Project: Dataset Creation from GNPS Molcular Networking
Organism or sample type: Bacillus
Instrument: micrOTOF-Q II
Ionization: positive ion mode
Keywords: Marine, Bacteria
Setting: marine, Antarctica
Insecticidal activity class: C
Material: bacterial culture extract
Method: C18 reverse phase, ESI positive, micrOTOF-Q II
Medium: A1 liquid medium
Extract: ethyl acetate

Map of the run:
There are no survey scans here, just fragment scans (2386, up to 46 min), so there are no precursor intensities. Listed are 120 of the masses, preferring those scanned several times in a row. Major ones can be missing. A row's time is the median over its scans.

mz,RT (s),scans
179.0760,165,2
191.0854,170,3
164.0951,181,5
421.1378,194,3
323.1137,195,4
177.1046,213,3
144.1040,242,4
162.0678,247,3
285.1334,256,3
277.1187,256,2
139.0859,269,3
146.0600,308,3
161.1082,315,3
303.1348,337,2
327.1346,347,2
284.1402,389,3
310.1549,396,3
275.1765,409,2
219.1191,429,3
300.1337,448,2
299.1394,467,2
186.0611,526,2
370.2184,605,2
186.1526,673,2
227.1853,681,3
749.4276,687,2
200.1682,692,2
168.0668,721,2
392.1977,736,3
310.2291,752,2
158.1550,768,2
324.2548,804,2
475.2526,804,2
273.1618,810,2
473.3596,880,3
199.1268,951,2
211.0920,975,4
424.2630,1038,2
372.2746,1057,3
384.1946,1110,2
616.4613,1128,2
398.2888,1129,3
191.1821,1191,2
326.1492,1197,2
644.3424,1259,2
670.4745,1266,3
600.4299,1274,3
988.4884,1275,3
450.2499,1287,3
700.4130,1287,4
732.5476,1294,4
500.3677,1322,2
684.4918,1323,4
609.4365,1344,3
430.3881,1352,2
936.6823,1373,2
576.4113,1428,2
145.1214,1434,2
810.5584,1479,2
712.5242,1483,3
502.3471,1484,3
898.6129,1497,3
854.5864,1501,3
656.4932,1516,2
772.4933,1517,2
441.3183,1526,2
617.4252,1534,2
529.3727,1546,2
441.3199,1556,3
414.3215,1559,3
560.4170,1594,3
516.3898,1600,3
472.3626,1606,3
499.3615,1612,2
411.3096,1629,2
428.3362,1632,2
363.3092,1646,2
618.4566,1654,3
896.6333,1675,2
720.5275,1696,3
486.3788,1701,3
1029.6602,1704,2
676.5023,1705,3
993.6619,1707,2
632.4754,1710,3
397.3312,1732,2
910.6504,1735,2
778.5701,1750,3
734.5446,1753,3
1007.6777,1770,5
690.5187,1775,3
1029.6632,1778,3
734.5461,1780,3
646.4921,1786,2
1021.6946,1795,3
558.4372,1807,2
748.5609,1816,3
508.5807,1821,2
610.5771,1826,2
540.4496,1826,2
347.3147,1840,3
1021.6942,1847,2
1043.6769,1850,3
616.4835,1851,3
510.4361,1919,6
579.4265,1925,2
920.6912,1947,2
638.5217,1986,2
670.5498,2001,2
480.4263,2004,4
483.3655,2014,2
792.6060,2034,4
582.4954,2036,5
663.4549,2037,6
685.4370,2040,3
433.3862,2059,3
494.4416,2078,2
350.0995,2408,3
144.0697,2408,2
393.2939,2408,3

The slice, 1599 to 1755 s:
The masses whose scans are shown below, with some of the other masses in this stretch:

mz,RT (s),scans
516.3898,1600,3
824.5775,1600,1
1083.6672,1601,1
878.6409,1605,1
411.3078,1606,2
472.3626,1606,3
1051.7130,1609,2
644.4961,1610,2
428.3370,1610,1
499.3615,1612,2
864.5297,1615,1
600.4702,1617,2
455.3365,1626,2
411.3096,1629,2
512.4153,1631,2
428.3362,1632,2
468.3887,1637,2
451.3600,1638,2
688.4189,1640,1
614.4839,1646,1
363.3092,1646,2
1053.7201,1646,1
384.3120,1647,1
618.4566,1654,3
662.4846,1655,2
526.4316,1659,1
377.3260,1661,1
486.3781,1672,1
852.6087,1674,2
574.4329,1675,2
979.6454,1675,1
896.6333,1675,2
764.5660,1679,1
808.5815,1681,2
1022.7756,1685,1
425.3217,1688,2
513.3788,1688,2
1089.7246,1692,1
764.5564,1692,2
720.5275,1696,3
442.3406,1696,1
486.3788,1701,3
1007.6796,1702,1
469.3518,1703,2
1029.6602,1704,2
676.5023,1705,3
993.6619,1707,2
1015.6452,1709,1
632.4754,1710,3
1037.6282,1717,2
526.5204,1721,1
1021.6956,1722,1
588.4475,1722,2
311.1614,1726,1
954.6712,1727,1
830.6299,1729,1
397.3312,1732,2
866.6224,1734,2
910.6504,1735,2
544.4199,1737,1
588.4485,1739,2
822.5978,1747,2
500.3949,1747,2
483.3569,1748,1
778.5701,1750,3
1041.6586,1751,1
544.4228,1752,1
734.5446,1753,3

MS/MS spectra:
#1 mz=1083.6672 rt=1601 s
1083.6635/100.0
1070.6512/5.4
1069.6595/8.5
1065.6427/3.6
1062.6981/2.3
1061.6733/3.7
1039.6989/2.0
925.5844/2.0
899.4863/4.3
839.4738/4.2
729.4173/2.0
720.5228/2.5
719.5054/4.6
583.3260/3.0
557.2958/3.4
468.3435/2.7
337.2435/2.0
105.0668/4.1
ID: Mass differences fit H2O to 1065.6427.

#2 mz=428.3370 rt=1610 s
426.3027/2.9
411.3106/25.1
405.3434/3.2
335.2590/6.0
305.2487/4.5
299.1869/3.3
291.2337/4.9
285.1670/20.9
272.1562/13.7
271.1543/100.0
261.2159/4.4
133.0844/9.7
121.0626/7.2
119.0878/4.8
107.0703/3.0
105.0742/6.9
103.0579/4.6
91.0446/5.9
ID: Mass differences fit NH3 to 411.3106. Tentative formulas, best first: C24H46NO5+ 0.84. Top candidate: [M+NH4]+ of C24H42O5. Under C24H46NO5+: assigned ions: 411.3106 C24H43O5+, 335.2590 C21H35O3+, 285.1670 C15H25O5+, 271.1543 C14H23O5+, 121.0626 C8H9O+.

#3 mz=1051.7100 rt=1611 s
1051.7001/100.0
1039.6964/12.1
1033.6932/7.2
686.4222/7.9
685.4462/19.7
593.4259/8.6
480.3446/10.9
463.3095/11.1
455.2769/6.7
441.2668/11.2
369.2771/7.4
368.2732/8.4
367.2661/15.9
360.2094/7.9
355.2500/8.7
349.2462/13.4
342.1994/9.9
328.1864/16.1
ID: Mass differences fit H2O to 1033.6932.

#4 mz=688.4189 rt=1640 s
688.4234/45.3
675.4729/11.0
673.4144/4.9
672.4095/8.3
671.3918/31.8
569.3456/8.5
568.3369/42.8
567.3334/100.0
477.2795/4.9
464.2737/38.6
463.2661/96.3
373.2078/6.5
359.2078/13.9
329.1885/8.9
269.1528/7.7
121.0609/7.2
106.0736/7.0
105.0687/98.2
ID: Mass differences fit NH3 to 671.3918. Tentative formulas, best first: C37H58N3O9+ 0.29; C40H59NNaO7+ 0.08.

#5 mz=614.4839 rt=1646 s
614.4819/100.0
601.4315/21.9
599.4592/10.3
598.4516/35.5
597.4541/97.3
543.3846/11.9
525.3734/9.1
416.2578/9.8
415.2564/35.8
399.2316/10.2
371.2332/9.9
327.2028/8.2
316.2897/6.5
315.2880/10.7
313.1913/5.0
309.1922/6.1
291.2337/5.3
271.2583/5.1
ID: Ion formula C31H68NO10+; adduct and structure open. A better scan would help confirm this.
Assigned peaks:
  291.2337 = C19H31O2+
  315.2880 = C19H39O3+
  415.2564 = C18H39O10+
  597.4541 = C31H65O10+ (NH3 lost)
  598.4516 = C30H64NO10+ (CH4 lost)
  614.4819 = precursor

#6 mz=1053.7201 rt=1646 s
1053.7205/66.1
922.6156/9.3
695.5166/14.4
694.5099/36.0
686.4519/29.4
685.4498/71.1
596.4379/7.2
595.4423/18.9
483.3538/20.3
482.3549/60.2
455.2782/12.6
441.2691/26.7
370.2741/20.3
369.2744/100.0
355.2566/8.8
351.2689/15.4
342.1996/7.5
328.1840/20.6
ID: Best ion formula, uncertain: C53H97N8O13+.

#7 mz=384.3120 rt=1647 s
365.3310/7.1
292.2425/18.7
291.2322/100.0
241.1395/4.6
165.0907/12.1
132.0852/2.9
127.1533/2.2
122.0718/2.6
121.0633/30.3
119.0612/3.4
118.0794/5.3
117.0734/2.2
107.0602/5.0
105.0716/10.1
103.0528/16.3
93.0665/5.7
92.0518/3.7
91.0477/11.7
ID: C22H42NO4+; most likely C22H38O4 as [M+NH4]+. No structure assigned.
Structure candidates for C22H38O4 [M+NH4]+, most likely first:
  1-[2-[2-(2-methoxyethoxy)ethoxy]ethoxy]-4-nonylbenzene, CCCCCCCCCc1ccc(OCCOCCOCCOC)cc1 (0.46)
  other (0.54)
Assigned peaks:
  103.0528 = C8H7+
  121.0633 = C8H9O+
  165.0907 = C10H13O2+
  241.1395 = C13H21O4+
  291.2322 = C19H31O2+

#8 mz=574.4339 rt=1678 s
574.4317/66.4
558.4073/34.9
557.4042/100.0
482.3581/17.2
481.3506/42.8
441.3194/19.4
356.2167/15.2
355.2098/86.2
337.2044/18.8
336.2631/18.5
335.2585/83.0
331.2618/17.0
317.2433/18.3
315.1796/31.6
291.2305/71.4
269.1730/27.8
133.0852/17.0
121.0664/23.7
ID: Best ion formula, uncertain: C31H60NO8+.
Assigned peaks:
  269.1730 = C15H25O4+
  291.2305 = C19H31O2+
  315.1796 = C16H27O6+
  441.3194 = C25H45O6+
  481.3506 = C28H49O6+
  557.4042 = C31H57O8+ (NH3 lost)
  574.4317 = precursor

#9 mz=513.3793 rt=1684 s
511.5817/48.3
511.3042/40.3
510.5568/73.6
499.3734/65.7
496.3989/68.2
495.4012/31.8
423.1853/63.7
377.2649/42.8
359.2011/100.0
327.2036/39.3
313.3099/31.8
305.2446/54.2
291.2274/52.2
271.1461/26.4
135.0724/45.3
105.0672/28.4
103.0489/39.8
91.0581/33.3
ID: Best ion formula, uncertain: C29H53O7+. Another ion of the same compound would help confirm this. Much of the strong signal is not assigned to this ion.

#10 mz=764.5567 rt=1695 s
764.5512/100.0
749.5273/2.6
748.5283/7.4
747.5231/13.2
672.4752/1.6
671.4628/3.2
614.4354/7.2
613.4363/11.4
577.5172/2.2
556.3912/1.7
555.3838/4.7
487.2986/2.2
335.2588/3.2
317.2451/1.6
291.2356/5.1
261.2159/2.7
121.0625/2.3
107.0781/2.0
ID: Mass differences fit NH3 to 747.5231.

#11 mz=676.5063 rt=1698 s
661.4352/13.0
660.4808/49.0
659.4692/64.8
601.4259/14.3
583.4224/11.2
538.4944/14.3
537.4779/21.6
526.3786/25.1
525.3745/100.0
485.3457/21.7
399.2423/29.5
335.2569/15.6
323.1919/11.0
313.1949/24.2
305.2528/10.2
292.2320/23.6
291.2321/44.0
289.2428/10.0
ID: Best ion formula, uncertain: C36H70NO10+. A better scan would help confirm this.
Assigned peaks:
  291.2321 = C19H31O2+
  313.1949 = C24H25+
  335.2569 = C21H35O3+
  485.3457 = C27H49O7+
  583.4224 = C33H59O8+
  601.4259 = C33H61O9+ (C3H9NO lost)
  659.4692 = C36H67O10+ (NH3 lost)

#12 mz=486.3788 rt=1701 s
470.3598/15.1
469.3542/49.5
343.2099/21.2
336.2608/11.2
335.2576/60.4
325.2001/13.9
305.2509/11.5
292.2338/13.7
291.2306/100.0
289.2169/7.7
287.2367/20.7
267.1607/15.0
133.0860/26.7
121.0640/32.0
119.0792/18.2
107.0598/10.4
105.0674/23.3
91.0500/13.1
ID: Best ion formula, uncertain: C27H52NO6+. Much of the strong signal is not assigned to this ion.

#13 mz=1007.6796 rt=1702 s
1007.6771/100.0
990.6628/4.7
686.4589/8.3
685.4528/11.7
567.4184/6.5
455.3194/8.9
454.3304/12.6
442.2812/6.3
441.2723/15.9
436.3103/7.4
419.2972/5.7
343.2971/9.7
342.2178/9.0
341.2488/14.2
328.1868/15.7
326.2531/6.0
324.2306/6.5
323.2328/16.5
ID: Tentatively CCC(C)C1NC(=O)C(CC(C)C)NC(=O)C(CC(=O)O)NC(=O)C(C(C)C)NC(=O)C(CC(C)C)NC(=O)C(CC(C)C)NC(=O)C(CCC(N)=O)NC(=O)CC(CCCCCCCC(C)C)OC1=O or a related isomer (C51H90N8O12, [M+H]+).

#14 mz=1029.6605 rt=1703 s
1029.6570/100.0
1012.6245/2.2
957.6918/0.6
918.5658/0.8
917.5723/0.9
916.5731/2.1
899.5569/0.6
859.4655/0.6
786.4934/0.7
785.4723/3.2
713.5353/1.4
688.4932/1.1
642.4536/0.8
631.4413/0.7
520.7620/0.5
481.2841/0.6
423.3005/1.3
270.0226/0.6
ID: Appears at about the same time as scan 13, and the two masses fit one molecule, C51H90N8O12, as [M+H]+ there and [M+Na]+ here. Tentatively CCC(C)C1NC(=O)C(CC(C)C)NC(=O)C(CC(=O)O)NC(=O)C(C(C)C)NC(=O)C(CC(C)C)NC(=O)C(CC(C)C)NC(=O)C(CCC(N)=O)NC(=O)CC(CCCCCCCC(C)C)OC1=O or a related isomer (C51H90N8O12, [M+Na]+). Class: Peptidomimetics. Another ion of the same compound would help confirm this.
Assigned peaks:
  1012.6245 = C51H87N7NaO12+ (NH3 lost)
  1029.6570 = precursor

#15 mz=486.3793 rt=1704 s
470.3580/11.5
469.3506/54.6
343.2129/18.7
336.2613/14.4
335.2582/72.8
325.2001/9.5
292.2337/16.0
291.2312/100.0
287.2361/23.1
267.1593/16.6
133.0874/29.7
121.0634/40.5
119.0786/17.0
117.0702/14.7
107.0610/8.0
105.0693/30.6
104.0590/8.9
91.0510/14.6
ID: Best ion formula, uncertain: C27H52NO6+. Much of the strong signal is not assigned to this ion.

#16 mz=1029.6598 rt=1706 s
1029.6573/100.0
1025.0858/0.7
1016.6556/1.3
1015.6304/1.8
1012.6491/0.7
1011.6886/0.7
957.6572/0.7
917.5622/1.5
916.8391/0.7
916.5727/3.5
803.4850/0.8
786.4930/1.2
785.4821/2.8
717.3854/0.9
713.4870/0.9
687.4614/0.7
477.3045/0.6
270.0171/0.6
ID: Appears at about the same time as scan 13, and the two masses fit one molecule, C51H90N8O12, as [M+H]+ there and [M+Na]+ here. Tentatively CCC(C)C1NC(=O)C(CC(C)C)NC(=O)C(CC(=O)O)NC(=O)C(C(C)C)NC(=O)C(CC(C)C)NC(=O)C(CC(C)C)NC(=O)C(CCC(N)=O)NC(=O)CC(CCCCCCCC(C)C)OC1=O or a related isomer (C51H90N8O12, [M+Na]+). Another ion of the same compound would help confirm this.
Assigned peaks:
  1015.6304 = C50H88N8NaO12+ (CH2 lost)
  1029.6573 = precursor

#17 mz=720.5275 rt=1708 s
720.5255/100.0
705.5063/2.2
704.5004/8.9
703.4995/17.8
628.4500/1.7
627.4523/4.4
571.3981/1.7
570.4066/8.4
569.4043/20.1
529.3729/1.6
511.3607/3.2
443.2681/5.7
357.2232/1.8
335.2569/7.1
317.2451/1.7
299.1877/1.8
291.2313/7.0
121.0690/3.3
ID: Mass differences fit NH3 to 703.4995. Tentative formulas, best first: C44H70N3O5+ 0.12.

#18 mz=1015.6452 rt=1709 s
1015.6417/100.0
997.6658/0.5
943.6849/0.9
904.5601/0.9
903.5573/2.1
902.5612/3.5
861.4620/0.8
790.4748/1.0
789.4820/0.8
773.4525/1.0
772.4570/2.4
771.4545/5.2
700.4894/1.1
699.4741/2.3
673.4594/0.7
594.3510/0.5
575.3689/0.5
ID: Best ion formula, uncertain: C50H88N8NaO12+.
Structure candidates for C50H88N8O12 [M+Na]+, most likely first:
  [Val7]lichenysin G13, CCC(C)CCCCCCC1CC(=O)NC(CCC(N)=O)C(=O)NC(CC(C)C)C(=O)NC(CC(C)C)C(=O)NC(C(C)C)C(=O)NC(CC(=O)O)C(=O)NC(CC(C)C)C(=O)NC(C(C)C)C(=O)O1 (0.14)
  CC(C)CCCCCCCC1CC(=O)NC(CCC(N)=O)C(=O)NC(CC(C)C)C(=O)NC(CC(C)C)C(=O)NC(C(C)C)C(=O)NC(CC(=O)O)C(=O)NC(CC(C)C)C(=O)NC(C(C)C)C(=O)O1 (0.03)
  other (0.83)
Assigned peaks:
  861.4620 = C39H66N8NaO12+
  1015.6417 = precursor

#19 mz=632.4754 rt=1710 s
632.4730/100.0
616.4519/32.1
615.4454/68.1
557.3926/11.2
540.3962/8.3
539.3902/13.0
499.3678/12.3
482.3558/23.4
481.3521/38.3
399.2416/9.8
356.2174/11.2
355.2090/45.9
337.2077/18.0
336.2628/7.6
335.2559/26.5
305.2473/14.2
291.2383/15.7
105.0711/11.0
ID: Best ion formula, uncertain: C34H66NO9+.
Assigned peaks:
  105.0711 = C8H9+
  305.2473 = C20H33O2+
  335.2559 = C21H35O3+
  539.3902 = C31H55O7+
  615.4454 = C34H63O9+ (NH3 lost)
  632.4730 = precursor

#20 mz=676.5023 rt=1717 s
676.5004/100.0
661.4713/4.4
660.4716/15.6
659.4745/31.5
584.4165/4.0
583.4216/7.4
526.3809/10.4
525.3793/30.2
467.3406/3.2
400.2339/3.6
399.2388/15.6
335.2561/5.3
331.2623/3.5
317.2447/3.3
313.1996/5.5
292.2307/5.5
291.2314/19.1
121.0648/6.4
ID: Best ion formula, uncertain: C36H70NO10+.
Assigned peaks:
  121.0648 = C8H9O+
  291.2314 = C19H31O2+
  313.1996 = C17H29O5+
  317.2447 = C21H33O2+
  331.2623 = C22H35O2+
  335.2561 = C21H35O3+
  583.4216 = C33H59O8+
  659.4745 = C36H67O10+ (NH3 lost)
  660.4716 = C35H66NO10+ (CH4 lost)
  676.5004 = precursor

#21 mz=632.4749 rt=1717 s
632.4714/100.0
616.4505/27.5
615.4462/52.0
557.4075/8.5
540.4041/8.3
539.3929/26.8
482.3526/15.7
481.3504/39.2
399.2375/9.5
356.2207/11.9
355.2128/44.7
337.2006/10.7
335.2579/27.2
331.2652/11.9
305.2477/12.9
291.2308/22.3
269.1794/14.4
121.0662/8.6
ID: Mass differences fit NH3 to 615.4462.

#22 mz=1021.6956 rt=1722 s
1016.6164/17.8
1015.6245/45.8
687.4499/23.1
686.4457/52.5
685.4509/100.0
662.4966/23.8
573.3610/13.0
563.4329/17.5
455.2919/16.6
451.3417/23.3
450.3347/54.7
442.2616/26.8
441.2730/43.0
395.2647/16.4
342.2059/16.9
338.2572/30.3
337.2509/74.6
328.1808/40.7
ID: Best ion formula, uncertain: C52H93N8O12+.
Structure candidates for C52H92N8O12 [M+H]+, most likely first:
  Lichenysin G14, CCC(C)C1NC(=O)C(CC(C)C)NC(=O)C(CC(=O)O)NC(=O)C(C(C)C)NC(=O)C(CC(C)C)NC(=O)C(CC(C)C)NC(=O)C(CCC(N)=O)NC(=O)CC(CCCCCCCCC(C)C)OC1=O (0.14)
  CCCCCCCCCCCC1CC(=O)NC(CCC(N)=O)C(=O)NC(CC(C)C)C(=O)NC(CC(C)C)C(=O)NC(C(C)C)C(=O)NC(CC(=O)O)C(=O)NC(CC(C)C)C(=O)NC(C(C)CC)C(=O)O1 (0.03)
  other (0.83)

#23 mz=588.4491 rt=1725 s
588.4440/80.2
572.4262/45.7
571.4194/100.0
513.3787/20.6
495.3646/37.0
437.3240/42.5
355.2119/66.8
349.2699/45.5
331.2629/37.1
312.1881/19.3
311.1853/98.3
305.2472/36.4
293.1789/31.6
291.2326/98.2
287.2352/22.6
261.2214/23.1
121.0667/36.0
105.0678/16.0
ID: Best ion formula, uncertain: C32H62NO8+.
Assigned peaks:
  105.0678 = C8H9+
  261.2214 = C18H29O+
  287.2352 = C20H31O+
  291.2326 = C19H31O2+
  305.2472 = C20H33O2+
  311.1853 = C17H27O5+
  495.3646 = C29H51O6+
  513.3787 = C29H53O7+ (C3H9NO lost)
  571.4194 = C32H59O8+ (NH3 lost)
  588.4440 = precursor

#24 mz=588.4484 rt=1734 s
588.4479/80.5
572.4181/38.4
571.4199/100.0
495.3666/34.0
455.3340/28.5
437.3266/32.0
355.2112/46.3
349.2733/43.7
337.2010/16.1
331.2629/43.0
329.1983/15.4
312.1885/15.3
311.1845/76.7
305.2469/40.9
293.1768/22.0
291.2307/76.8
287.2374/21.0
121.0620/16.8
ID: Best ion formula, uncertain: C32H62NO8+.
Assigned peaks:
  287.2374 = C20H31O+
  291.2307 = C19H31O2+
  305.2469 = C20H33O2+
  311.1845 = C17H27O5+
  455.3340 = C26H47O6+
  495.3666 = C29H51O6+
  571.4199 = C32H59O8+ (NH3 lost)
  572.4181 = C31H58NO8+ (CH4 lost)
  588.4479 = precursor

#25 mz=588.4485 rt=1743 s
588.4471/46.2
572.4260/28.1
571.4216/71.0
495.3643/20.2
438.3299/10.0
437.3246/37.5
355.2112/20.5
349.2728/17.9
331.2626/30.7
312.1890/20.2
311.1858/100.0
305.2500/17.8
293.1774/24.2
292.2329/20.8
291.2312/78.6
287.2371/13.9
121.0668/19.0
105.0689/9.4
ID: Best ion formula, uncertain: C32H62NO8+.
Assigned peaks:
  105.0689 = C8H9+
  287.2371 = C20H31O+
  291.2312 = C19H31O2+
  311.1858 = C17H27O5+
  495.3643 = C29H51O6+
  571.4216 = C32H59O8+ (NH3 lost)
  588.4471 = precursor

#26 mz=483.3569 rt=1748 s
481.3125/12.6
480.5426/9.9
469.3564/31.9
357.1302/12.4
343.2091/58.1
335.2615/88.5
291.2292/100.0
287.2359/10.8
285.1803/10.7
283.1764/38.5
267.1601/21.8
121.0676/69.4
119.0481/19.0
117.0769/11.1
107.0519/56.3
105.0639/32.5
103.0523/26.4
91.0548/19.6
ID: By mass alone: 105.0639 C3H9N2O2+.

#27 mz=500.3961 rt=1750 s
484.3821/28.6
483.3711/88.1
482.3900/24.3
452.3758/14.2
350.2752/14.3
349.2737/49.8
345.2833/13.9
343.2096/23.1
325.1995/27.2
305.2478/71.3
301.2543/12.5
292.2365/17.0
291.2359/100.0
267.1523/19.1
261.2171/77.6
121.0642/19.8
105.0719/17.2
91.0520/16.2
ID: Best ion formula, uncertain: C28H54NO6+.
Assigned peaks:
  91.0520 = C7H7+
  121.0642 = C8H9O+
  261.2171 = C18H29O+
  343.2096 = C18H31O6+
  452.3758 = C27H50NO4+ (CH4O2 lost)
  483.3711 = C28H51O6+ (NH3 lost)

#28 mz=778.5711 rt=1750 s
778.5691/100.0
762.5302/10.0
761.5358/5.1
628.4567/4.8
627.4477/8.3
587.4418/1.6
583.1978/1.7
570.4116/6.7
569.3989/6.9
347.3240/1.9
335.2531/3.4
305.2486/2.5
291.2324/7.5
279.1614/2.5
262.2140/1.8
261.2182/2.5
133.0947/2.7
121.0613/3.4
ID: Mass differences fit NH3 to 761.5358. By mass alone: 133.0947 C5H13N2O2+.

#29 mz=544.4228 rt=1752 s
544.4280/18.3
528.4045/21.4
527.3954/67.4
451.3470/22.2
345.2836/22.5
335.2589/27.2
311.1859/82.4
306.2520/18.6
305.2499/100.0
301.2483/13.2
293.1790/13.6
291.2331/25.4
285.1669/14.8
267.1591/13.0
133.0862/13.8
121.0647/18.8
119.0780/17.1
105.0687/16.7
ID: Best ion formula, uncertain: C30H58NO7+.

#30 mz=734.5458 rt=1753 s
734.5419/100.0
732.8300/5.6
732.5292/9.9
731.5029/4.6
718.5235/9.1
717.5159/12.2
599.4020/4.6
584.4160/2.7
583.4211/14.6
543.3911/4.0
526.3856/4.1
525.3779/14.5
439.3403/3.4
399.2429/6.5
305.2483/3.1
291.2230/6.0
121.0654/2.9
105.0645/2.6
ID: Mass differences fit NH3 to 717.5159. Tentative formulas, best first: C45H72N3O5+ 0.11.

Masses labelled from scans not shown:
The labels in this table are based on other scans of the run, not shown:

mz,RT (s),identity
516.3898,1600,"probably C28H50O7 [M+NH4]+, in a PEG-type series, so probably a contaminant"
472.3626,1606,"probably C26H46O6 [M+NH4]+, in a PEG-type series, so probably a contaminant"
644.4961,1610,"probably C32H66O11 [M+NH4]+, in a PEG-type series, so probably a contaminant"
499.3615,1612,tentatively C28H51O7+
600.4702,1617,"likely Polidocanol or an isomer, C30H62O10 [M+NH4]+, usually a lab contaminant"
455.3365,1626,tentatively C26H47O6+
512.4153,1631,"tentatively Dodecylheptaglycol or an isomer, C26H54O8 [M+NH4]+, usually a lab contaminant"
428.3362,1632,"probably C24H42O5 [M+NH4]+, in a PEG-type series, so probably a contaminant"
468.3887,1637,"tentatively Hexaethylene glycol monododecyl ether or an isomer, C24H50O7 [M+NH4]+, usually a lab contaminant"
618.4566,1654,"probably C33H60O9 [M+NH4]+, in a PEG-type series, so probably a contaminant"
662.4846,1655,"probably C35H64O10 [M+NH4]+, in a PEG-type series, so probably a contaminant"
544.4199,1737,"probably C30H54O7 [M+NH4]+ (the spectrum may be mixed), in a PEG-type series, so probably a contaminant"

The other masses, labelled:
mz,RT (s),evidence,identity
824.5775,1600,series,"probably an ethoxylated polymer, in a series with steps of C2H4O"
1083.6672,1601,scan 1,unknown
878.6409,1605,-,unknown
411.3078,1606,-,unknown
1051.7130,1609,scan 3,unknown
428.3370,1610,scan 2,unknown
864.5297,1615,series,"probably an ethoxylated polymer, in a series with steps of C2H4O"
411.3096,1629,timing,"probably [M+H]+ of the molecule that gives 428.3362 (C24H42O5), in a PEG-type series, so probably a contaminant"
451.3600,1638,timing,"probably [M+H]+ of the molecule that gives 468.3887 (tentatively Hexaethylene glycol monododecyl ether or an isomer), usually a lab contaminant"
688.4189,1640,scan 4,unknown
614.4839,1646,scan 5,"probably C31H68NO10+, in a PEG-type series, so probably a contaminant"
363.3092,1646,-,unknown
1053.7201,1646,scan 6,tentatively C53H97N8O13+
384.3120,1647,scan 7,"probably C22H38O4 [M+NH4]+, in a PEG-type series, so probably a contaminant"
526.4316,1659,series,"probably an ethoxylated polymer, in a series with steps of C2H4O"
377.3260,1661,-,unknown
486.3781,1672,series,"probably an ethoxylated polymer, in a series with steps of C2H4O"
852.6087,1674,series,"probably an ethoxylated polymer, in a series with steps of C2H4O"
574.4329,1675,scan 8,"tentatively C31H60NO8+, in a PEG-type series, so probably a contaminant"
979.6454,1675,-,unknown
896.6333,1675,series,"probably an ethoxylated polymer, in a series with steps of C2H4O"
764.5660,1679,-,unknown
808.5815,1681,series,"probably an ethoxylated polymer, in a series with steps of C2H4O"
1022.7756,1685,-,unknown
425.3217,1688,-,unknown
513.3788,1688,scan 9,tentatively C29H53O7+ (the spectrum may be mixed)
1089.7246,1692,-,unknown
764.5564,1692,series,"probably an ethoxylated polymer, in a series with steps of C2H4O"
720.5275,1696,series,"probably an ethoxylated polymer, in a series with steps of C2H4O"
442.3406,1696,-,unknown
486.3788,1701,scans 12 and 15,"tentatively C27H52NO6+ (the spectrum may be mixed), in a PEG-type series, so probably a contaminant"
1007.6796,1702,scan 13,"tentatively CCC(C)C1NC(=O)C(CC(C)C)NC(=O)C(CC(=O)O)NC(=O)C(C(C)C)NC(=O)C(CC(C)C)NC(=O)C(CC(C)C)NC(=O)C(CCC(N)=O)NC(=O)CC(CCCCCCCC(C)C)OC1=O or an isomer, C51H90N8O12 [M+H]+"
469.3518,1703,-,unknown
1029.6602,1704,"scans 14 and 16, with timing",probably [M+Na]+ of the molecule that gives 1007.6796 (C51H90N8O12)
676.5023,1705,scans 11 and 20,"tentatively C36H70NO10+, in a PEG-type series, so probably a contaminant"
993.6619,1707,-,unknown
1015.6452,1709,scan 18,tentatively C50H88N8NaO12+
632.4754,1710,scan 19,"tentatively C34H66NO9+, in a PEG-type series, so probably a contaminant"
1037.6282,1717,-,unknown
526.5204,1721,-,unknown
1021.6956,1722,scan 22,tentatively C52H93N8O12+
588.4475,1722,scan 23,"tentatively C32H62NO8+, in a PEG-type series, so probably a contaminant"
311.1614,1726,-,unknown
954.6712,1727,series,"probably an ethoxylated polymer, in a series with steps of C2H4O"
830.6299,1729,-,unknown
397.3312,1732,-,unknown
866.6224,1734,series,"probably an ethoxylated polymer, in a series with steps of C2H4O"
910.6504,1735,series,"probably an ethoxylated polymer, in a series with steps of C2H4O"
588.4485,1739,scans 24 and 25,"tentatively C32H62NO8+, in a PEG-type series, so probably a contaminant"
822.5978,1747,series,"probably an ethoxylated polymer, in a series with steps of C2H4O"
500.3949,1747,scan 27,"tentatively C28H54NO6+, in a PEG-type series, so probably a contaminant"
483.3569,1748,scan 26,unknown
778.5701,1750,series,"probably an ethoxylated polymer, in a series with steps of C2H4O"
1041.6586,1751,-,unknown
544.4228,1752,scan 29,"tentatively C30H58NO7+, in a PEG-type series, so probably a contaminant"
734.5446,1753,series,"probably an ethoxylated polymer, in a series with steps of C2H4O"

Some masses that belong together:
- At 1632 s, 2 masses probably come from one molecule, C24H42O5, in a PEG-type series, so probably a contaminant: 428.3362 [M+NH4]+ and 411.3096 [M+H]+.
- At 1637 s, 2 masses probably come from one molecule, tentatively Hexaethylene glycol monododecyl ether or an isomer (C24H50O7), usually a lab contaminant: 468.3887 [M+NH4]+ and 451.3600 [M+H]+.
- At 1702 s, 2 masses probably come from one molecule, tentatively CCC(C)C1NC(=O)C(CC(C)C)NC(=O)C(CC(=O)O)NC(=O)C(C(C)C)NC(=O)C(CC(C)C)NC(=O)C(CC(C)C)NC(=O)C(CCC(N)=O)NC(=O)CC(CCCCCCCC(C)C)OC1=O or an isomer (C51H90N8O12): 1007.6796 [M+H]+ and 1029.6602 [M+Na]+.